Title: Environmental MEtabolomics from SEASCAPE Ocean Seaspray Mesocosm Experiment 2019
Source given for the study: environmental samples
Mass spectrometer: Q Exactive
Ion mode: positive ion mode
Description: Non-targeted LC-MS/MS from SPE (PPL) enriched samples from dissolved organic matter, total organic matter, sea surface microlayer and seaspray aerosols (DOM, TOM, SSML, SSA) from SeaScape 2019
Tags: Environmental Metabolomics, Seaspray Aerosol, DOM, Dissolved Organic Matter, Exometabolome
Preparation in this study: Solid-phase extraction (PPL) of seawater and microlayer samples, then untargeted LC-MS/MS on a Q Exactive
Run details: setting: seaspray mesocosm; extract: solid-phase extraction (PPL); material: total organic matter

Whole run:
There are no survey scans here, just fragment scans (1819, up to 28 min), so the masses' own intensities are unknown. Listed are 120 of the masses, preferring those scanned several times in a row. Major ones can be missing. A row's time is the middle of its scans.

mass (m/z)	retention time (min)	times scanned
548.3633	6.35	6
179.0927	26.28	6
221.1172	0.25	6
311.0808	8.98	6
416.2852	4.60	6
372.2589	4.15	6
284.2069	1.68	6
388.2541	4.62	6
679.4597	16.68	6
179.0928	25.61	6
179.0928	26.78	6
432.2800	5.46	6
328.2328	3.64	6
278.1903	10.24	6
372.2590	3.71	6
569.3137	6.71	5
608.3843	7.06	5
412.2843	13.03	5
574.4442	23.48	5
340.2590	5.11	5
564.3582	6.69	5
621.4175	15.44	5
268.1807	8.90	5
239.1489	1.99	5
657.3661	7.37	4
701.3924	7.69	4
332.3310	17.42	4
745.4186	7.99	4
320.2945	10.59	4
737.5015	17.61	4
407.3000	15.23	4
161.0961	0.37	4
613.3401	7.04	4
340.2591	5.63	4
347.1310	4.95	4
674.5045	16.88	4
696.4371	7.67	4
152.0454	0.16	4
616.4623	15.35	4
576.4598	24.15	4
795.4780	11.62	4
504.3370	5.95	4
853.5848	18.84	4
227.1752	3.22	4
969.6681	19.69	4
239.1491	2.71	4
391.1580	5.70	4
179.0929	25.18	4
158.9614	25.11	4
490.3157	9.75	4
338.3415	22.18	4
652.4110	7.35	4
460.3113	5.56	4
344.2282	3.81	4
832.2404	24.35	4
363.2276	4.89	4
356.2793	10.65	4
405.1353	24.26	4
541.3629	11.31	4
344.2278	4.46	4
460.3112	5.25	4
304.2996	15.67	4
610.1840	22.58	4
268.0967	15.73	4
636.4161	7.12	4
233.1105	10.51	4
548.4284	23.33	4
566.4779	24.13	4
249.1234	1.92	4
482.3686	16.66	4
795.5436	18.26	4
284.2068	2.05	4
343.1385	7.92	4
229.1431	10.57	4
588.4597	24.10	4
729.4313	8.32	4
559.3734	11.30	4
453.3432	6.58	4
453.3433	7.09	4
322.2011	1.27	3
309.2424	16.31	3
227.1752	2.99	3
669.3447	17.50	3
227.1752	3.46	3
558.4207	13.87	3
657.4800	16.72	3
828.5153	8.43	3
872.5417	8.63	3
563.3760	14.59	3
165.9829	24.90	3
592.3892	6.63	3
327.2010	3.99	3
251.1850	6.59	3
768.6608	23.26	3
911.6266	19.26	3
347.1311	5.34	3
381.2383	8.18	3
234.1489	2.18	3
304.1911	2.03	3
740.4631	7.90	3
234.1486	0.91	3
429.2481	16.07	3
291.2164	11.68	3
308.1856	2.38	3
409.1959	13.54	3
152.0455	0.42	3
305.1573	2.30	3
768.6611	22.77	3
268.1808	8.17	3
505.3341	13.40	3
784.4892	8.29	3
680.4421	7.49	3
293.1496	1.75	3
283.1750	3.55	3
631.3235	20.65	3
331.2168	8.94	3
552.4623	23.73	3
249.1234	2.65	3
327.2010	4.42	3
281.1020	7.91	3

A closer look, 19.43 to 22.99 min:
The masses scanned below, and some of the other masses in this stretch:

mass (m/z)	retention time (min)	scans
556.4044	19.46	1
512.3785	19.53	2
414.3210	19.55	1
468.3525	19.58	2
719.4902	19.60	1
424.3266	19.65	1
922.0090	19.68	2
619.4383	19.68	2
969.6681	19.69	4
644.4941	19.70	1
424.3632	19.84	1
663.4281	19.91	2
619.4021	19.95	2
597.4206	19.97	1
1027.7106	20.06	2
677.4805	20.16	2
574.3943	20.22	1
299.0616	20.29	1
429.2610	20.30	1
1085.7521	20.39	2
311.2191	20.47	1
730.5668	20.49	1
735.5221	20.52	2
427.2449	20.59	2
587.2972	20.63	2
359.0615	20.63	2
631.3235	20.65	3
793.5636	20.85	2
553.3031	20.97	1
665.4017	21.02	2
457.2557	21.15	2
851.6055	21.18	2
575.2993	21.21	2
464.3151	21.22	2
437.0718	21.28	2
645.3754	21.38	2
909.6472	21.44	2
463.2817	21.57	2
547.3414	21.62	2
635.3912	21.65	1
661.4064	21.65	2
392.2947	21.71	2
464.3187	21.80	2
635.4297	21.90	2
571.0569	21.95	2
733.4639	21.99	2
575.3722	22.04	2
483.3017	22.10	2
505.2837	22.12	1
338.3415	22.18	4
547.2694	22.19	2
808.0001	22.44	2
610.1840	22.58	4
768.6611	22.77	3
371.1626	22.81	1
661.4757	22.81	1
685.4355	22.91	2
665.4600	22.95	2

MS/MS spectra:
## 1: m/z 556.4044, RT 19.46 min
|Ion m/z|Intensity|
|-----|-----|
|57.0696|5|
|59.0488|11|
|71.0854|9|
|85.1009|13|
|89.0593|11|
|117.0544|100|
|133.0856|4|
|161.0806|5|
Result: Tentatively CCCCCCCCCCOCCOCCOCCOCCOCCOCCOCCOCC(=O)OC or a related isomer (C27H54O10, [M+NH4]+). Estimated probability 0.58. Likely class: Carboxylic acids and derivatives.
Annotated peaks:
57.0696 C4H9+
59.0488 C3H7O+
71.0854 C5H11+
85.1009 C6H13+
89.0593 C4H9O2+
117.0544 C5H9O3+
161.0806 C7H13O4+

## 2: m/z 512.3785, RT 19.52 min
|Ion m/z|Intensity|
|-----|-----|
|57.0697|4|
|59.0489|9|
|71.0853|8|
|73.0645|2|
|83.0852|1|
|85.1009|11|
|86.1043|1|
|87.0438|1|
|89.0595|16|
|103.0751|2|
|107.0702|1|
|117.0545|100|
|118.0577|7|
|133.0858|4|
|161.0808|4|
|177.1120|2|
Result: Likely CCCCCCCCCCOCCOCCOCCOCCOCCOCCOCC(=O)OC or a close isomer (C25H50O9, [M+NH4]+). Estimated probability 0.72. Likely class: Carboxylic acids and derivatives.
Annotated peaks:
59.0489 C3H7O+
71.0853 C5H11+
85.1009 C6H13+
89.0595 C4H9O2+
117.0545 C5H9O3+
133.0858 C6H13O3+
161.0808 C7H13O4+

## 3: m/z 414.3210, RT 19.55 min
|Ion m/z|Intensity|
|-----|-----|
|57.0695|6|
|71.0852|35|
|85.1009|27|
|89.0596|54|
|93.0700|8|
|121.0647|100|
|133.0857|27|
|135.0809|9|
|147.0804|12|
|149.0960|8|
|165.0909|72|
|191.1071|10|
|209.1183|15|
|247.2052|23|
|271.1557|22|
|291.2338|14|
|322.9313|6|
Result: Tentatively nonoxynol 4, CCCCCCCCCc1ccc(OCCOCCOCCOCCO)cc1 or a related isomer (C23H40O5, [M+NH4]+). Estimated probability 0.51.
Annotated peaks:
57.0695 C4H9+
71.0852 C5H11+
85.1009 C6H13+
93.0700 C7H9+
121.0647 C8H9O+
135.0809 C9H11O+
147.0804 C10H11O+
149.0960 C10H13O+
165.0909 C10H13O2+
191.1071 C12H15O2+

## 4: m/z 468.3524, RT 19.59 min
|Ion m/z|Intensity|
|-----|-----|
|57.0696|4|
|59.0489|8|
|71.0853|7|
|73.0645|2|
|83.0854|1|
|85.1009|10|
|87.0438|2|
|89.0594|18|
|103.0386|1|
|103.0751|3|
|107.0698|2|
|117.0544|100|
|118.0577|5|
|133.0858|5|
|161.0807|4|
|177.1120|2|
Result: Likely CCCCCCCCCCOCCOCCOCCOCCOCCOCC(=O)OC or a close isomer (C23H46O8, [M+NH4]+). Estimated probability 0.74. Likely class: Carboxylic acids and derivatives.
Annotated peaks:
59.0489 C3H7O+
71.0853 C5H11+
85.1009 C6H13+
89.0594 C4H9O2+
117.0544 C5H9O3+
133.0858 C6H13O3+
161.0807 C7H13O4+

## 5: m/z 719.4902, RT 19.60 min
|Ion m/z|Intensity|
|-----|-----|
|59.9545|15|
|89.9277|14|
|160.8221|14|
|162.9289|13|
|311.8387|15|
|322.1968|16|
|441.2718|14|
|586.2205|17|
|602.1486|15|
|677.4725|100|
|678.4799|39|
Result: Tentative composition C36H72NaO12+. This ion alone may not settle the call.

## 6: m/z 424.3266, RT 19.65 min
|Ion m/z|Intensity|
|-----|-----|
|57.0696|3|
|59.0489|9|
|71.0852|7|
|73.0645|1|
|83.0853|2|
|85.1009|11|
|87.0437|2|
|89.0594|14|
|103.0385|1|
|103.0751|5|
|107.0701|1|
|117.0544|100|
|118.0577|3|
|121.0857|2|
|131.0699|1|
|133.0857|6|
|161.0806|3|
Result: Likely CCCCCCCCCCOCCOCCOCCOCCOCC(=O)OC or a close isomer (C21H42O7, [M+NH4]+). Estimated probability 0.70. Likely class: Carboxylic acids and derivatives.
Annotated peaks:
59.0489 C3H7O+
71.0852 C5H11+
85.1009 C6H13+
89.0594 C4H9O2+
103.0751 C5H11O2+
117.0544 C5H9O3+
133.0857 C6H13O3+

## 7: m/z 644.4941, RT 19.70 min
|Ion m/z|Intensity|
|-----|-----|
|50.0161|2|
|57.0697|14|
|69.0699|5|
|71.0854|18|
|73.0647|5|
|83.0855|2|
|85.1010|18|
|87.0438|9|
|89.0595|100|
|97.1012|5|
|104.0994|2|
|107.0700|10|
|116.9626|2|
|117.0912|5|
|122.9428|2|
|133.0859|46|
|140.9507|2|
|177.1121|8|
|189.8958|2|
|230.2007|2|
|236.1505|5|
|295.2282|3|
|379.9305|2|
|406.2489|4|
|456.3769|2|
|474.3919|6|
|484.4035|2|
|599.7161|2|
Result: Tentatively CCCCCCCCCCCCOCCOCCOCCOCCOCCOCCOCCOCCOCCOCCO or a related isomer (C32H66O11, [M+NH4]+). Estimated probability 0.52. Likely class: Organooxygen compounds.
Candidates for C32H66O11 [M+NH4]+, with the chance of each:
CCCCCCCCCCCCOCCOCCOCCOCCOCCOCCOCCOCCOCCOCCO, p=49%
not listed, p=51%
Annotated peaks:
57.0697 C4H9+
69.0699 C5H9+
71.0854 C5H11+
73.0647 C4H9O+
85.1010 C6H13+
87.0438 C4H7O2+
89.0595 C4H9O2+
97.1012 C7H13+
107.0700 C4H11O3+
117.0912 C6H13O2+
133.0859 C6H13O3+
177.1121 C8H17O4+

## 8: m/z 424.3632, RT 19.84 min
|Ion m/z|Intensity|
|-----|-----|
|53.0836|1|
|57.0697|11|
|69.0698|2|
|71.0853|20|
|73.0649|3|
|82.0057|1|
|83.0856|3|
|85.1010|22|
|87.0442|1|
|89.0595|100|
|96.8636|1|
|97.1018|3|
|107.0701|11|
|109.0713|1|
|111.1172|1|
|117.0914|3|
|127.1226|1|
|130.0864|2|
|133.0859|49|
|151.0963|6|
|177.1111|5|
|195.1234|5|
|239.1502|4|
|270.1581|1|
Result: Tentatively Laureth-5, CCCCCCCCCCCCOCCOCCOCCOCCOCCO or a related isomer (C22H46O6, [M+NH4]+). Estimated probability 0.59. Likely class: Organooxygen compounds.
Annotated peaks:
57.0697 C4H9+
71.0853 C5H11+
85.1010 C6H13+
107.0701 C4H11O3+
151.0963 C6H15O4+
195.1234 C8H19O5+

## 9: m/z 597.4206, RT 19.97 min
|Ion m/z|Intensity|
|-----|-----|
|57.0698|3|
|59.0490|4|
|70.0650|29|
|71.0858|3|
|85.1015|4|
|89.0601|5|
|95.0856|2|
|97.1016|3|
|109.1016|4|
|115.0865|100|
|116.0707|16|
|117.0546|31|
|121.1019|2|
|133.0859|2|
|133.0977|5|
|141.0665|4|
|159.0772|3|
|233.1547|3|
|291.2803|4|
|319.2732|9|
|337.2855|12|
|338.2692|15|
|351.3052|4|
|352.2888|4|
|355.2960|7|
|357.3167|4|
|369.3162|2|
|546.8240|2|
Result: By mass alone: 117.0546 C5H9O3+, 116.0707 C5H10NO2+, 115.0865 C5H11N2O+, 70.0650 C4H8N+.

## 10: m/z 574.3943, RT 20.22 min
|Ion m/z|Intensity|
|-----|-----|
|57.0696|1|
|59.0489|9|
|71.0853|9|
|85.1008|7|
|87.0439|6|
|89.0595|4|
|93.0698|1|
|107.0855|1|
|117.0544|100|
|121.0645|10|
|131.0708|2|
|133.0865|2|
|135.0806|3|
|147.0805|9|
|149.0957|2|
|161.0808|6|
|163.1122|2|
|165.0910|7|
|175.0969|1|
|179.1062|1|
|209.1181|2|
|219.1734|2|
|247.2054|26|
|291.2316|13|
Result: Tentatively CCCCCCCCCc1ccc(OCCOCCOCCOCCOCCOCCOCC(=O)OC)cc1 or a related isomer (C30H52O9, [M+NH4]+). Estimated probability 0.53. Likely class: Phenol ethers.
Candidates for C30H52O9 [M+NH4]+, with the chance of each:
CCCCCCCCCc1ccc(OCCOCCOCCOCCOCCOCCOCC(=O)OC)cc1, p=41%
CCCCCCCCCc1ccc(OCCOCCOCCOCCOCCOCCOCCC(=O)O)cc1, p=19%
not listed, p=40%
Annotated peaks:
59.0489 C3H7O+
71.0853 C5H11+
85.1008 C6H13+
87.0439 C4H7O2+
117.0544 C5H9O3+
121.0645 C8H9O+
147.0805 C10H11O+
161.0808 C7H13O4+
165.0910 C10H13O2+
247.2054 C17H27O+
291.2316 C19H31O2+

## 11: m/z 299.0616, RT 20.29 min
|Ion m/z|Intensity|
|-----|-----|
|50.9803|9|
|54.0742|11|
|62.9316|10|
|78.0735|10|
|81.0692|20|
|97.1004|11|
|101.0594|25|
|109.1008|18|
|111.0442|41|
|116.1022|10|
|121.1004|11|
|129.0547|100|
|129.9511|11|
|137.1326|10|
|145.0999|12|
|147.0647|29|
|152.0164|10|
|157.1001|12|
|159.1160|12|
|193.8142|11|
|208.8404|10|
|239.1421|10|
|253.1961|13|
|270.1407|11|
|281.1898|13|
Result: By mass alone: 147.0647 C6H11O4+, 101.0594 C5H9O2+. Formula candidates: C10H19O6S2+ 0.09.

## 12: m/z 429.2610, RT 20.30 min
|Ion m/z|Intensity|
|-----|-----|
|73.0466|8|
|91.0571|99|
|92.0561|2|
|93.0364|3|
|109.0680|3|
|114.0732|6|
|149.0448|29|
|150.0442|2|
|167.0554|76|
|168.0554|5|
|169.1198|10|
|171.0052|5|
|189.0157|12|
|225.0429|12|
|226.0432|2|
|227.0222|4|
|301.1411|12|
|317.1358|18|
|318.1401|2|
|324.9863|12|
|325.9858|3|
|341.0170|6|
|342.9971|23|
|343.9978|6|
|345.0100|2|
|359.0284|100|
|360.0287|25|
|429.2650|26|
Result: Reads as siloxane background ion. Estimated probability 0.95.

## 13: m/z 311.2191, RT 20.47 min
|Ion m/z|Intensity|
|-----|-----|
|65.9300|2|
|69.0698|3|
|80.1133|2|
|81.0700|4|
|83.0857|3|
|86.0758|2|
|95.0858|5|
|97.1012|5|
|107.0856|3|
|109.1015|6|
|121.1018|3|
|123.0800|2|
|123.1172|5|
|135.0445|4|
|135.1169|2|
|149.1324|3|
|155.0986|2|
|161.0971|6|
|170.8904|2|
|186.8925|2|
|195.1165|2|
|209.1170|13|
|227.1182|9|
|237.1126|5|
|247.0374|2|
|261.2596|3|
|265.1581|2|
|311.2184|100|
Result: C16H32NaO4+; most likely C16H32O4 as [M+Na]+. No structure assigned.

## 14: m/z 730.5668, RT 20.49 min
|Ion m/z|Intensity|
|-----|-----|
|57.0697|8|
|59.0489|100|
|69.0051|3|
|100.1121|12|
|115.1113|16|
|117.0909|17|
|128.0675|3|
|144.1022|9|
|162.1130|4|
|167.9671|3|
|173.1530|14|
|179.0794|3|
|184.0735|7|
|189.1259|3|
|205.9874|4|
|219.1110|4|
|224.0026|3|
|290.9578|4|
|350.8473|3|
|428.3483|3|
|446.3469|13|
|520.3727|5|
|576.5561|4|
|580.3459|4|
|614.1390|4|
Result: Tentative composition C37H80NO12+. This ion alone may not settle the call. Estimated probability 0.69.
Annotated peaks:
57.0697 C4H9+
59.0489 C3H7O+
115.1113 C7H15O+
117.0909 C6H13O2+
173.1530 C10H21O2+

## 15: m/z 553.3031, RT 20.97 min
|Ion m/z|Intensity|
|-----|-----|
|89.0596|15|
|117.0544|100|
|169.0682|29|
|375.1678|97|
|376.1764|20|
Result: By mass alone: 117.0544 C5H9O3+, 89.0596 C4H9O2+.

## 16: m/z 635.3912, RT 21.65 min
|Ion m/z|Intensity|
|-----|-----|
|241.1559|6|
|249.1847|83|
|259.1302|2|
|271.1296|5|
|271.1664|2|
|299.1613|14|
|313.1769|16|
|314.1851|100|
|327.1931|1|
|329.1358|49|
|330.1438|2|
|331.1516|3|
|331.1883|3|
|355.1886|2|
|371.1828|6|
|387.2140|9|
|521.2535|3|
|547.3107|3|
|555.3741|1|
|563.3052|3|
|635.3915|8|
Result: Formula candidates: C32H60O10P+ 0.46; C37H56NaO7+ 0.14.

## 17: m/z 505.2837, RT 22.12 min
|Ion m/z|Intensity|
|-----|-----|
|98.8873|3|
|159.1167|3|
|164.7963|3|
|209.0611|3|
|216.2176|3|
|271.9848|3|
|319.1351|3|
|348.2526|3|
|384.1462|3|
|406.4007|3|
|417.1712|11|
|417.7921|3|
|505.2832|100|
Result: Tentative composition C30H43NaO3P+. This ion alone may not settle the call.

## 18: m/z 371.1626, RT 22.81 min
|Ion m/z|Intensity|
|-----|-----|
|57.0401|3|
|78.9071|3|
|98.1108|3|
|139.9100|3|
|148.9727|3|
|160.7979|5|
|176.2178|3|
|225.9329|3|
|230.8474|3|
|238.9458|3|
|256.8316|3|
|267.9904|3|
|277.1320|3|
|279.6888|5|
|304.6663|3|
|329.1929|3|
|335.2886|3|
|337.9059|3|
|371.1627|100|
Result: Reads as siloxane background ion. This scan alone may not settle the call. Estimated probability 0.93.

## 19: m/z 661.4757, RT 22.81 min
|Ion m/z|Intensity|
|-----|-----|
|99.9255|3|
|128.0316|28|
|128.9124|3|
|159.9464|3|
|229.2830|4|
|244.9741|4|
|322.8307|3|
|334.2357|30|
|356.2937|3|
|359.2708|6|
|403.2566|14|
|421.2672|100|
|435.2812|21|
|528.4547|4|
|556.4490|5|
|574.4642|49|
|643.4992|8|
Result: Tentatively CC(C)CCCCCCCC=CCCC(=O)OC(CCCCCCCCCCC(C)C)CC(=O)NCC(=O)NC(CO)C(=O)O or a related isomer (C36H66N2O7, [M+Na]+). Estimated probability 0.53. Likely class: Carboxylic acids and derivatives.
Annotated peaks:
128.0316 C3H7NNaO3+
334.2357 C18H33NNaO3+
403.2566 C21H36N2NaO4+
421.2672 C21H38N2NaO5+
435.2812 C22H40N2NaO5+

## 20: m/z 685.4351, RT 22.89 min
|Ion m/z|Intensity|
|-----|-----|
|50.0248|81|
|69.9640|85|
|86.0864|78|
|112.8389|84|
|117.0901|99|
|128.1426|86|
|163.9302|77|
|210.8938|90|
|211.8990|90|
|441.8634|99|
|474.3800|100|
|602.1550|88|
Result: Ion formula C42H63NaO4P+; adduct and structure open. This ion alone may not settle the call.

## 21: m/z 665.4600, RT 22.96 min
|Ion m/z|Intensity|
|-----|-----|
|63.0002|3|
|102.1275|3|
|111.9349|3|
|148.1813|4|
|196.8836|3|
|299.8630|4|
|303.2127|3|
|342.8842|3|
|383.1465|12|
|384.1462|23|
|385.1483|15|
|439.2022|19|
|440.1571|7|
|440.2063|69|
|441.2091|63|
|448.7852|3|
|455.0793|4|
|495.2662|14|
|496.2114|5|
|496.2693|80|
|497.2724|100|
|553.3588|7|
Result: Ion formula C42H64O4P+; adduct and structure open. The selected precursor is its M+2 isotope peak.

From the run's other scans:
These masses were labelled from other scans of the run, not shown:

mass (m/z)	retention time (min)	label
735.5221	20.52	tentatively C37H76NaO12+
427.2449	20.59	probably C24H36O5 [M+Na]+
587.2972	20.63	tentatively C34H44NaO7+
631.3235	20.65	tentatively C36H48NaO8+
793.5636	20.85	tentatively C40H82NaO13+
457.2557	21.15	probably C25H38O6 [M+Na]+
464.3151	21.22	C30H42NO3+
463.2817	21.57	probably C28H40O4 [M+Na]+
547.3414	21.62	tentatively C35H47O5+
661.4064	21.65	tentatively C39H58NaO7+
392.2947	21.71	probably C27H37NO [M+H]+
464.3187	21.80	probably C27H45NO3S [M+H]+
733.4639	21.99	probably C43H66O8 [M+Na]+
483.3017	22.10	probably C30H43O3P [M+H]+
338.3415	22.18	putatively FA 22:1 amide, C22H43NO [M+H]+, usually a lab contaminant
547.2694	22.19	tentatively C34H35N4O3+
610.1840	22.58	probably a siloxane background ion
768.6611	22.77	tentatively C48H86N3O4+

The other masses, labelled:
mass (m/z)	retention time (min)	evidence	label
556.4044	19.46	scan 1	tentatively CCCCCCCCCCOCCOCCOCCOCCOCCOCCOCCOCC(=O)OC or an isomer, C27H54O10 [M+NH4]+, usually a lab contaminant
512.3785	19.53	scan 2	likely CCCCCCCCCCOCCOCCOCCOCCOCCOCCOCC(=O)OC or an isomer, C25H50O9 [M+NH4]+, usually a lab contaminant
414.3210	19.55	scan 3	tentatively nonoxynol 4 or an isomer, C23H40O5 [M+NH4]+, usually a lab contaminant
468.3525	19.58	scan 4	likely CCCCCCCCCCOCCOCCOCCOCCOCCOCC(=O)OC or an isomer, C23H46O8 [M+NH4]+, usually a lab contaminant
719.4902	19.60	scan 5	tentatively C36H72NaO12+
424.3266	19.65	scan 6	likely CCCCCCCCCCOCCOCCOCCOCCOCC(=O)OC or an isomer, C21H42O7 [M+NH4]+, usually a lab contaminant
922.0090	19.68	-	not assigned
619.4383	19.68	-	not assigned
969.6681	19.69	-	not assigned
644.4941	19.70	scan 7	tentatively CCCCCCCCCCCCOCCOCCOCCOCCOCCOCCOCCOCCOCCOCCO or an isomer, C32H66O11 [M+NH4]+, usually a lab contaminant
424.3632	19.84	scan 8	tentatively Laureth-5 or an isomer, C22H46O6 [M+NH4]+, usually a lab contaminant
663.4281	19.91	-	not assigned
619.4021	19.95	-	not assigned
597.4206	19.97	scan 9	not assigned
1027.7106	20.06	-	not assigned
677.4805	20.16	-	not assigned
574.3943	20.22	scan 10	tentatively CCCCCCCCCc1ccc(OCCOCCOCCOCCOCCOCCOCC(=O)OC)cc1 or an isomer, C30H52O9 [M+NH4]+, usually a lab contaminant
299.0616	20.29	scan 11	not assigned
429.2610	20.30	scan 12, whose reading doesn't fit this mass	not assigned
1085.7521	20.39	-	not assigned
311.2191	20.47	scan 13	probably C16H32O4 [M+Na]+
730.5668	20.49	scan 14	tentatively C37H80NO12+
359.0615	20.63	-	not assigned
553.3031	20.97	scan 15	not assigned
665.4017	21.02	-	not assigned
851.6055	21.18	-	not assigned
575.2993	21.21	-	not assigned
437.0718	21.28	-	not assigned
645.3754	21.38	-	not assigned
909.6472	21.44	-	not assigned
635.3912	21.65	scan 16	not assigned
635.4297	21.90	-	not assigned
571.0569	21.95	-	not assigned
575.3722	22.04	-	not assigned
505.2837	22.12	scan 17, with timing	probably [M+Na]+ of the molecule that gives 483.3017 (C30H43O3P)
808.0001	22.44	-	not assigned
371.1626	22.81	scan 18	probably a siloxane background ion
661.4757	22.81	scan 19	tentatively CC(C)CCCCCCCC=CCCC(=O)OC(CCCCCCCCCCC(C)C)CC(=O)NCC(=O)NC(CO)C(=O)O or an isomer, C36H66N2O7 [M+Na]+
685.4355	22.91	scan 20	probably C42H63NaO4P+
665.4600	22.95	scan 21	perhaps an isotope peak of C42H64O4P+

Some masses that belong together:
- At 22.10 min, 2 masses probably come from one molecule, C30H43O3P: 483.3017 [M+H]+ and 505.2837 [M+Na]+.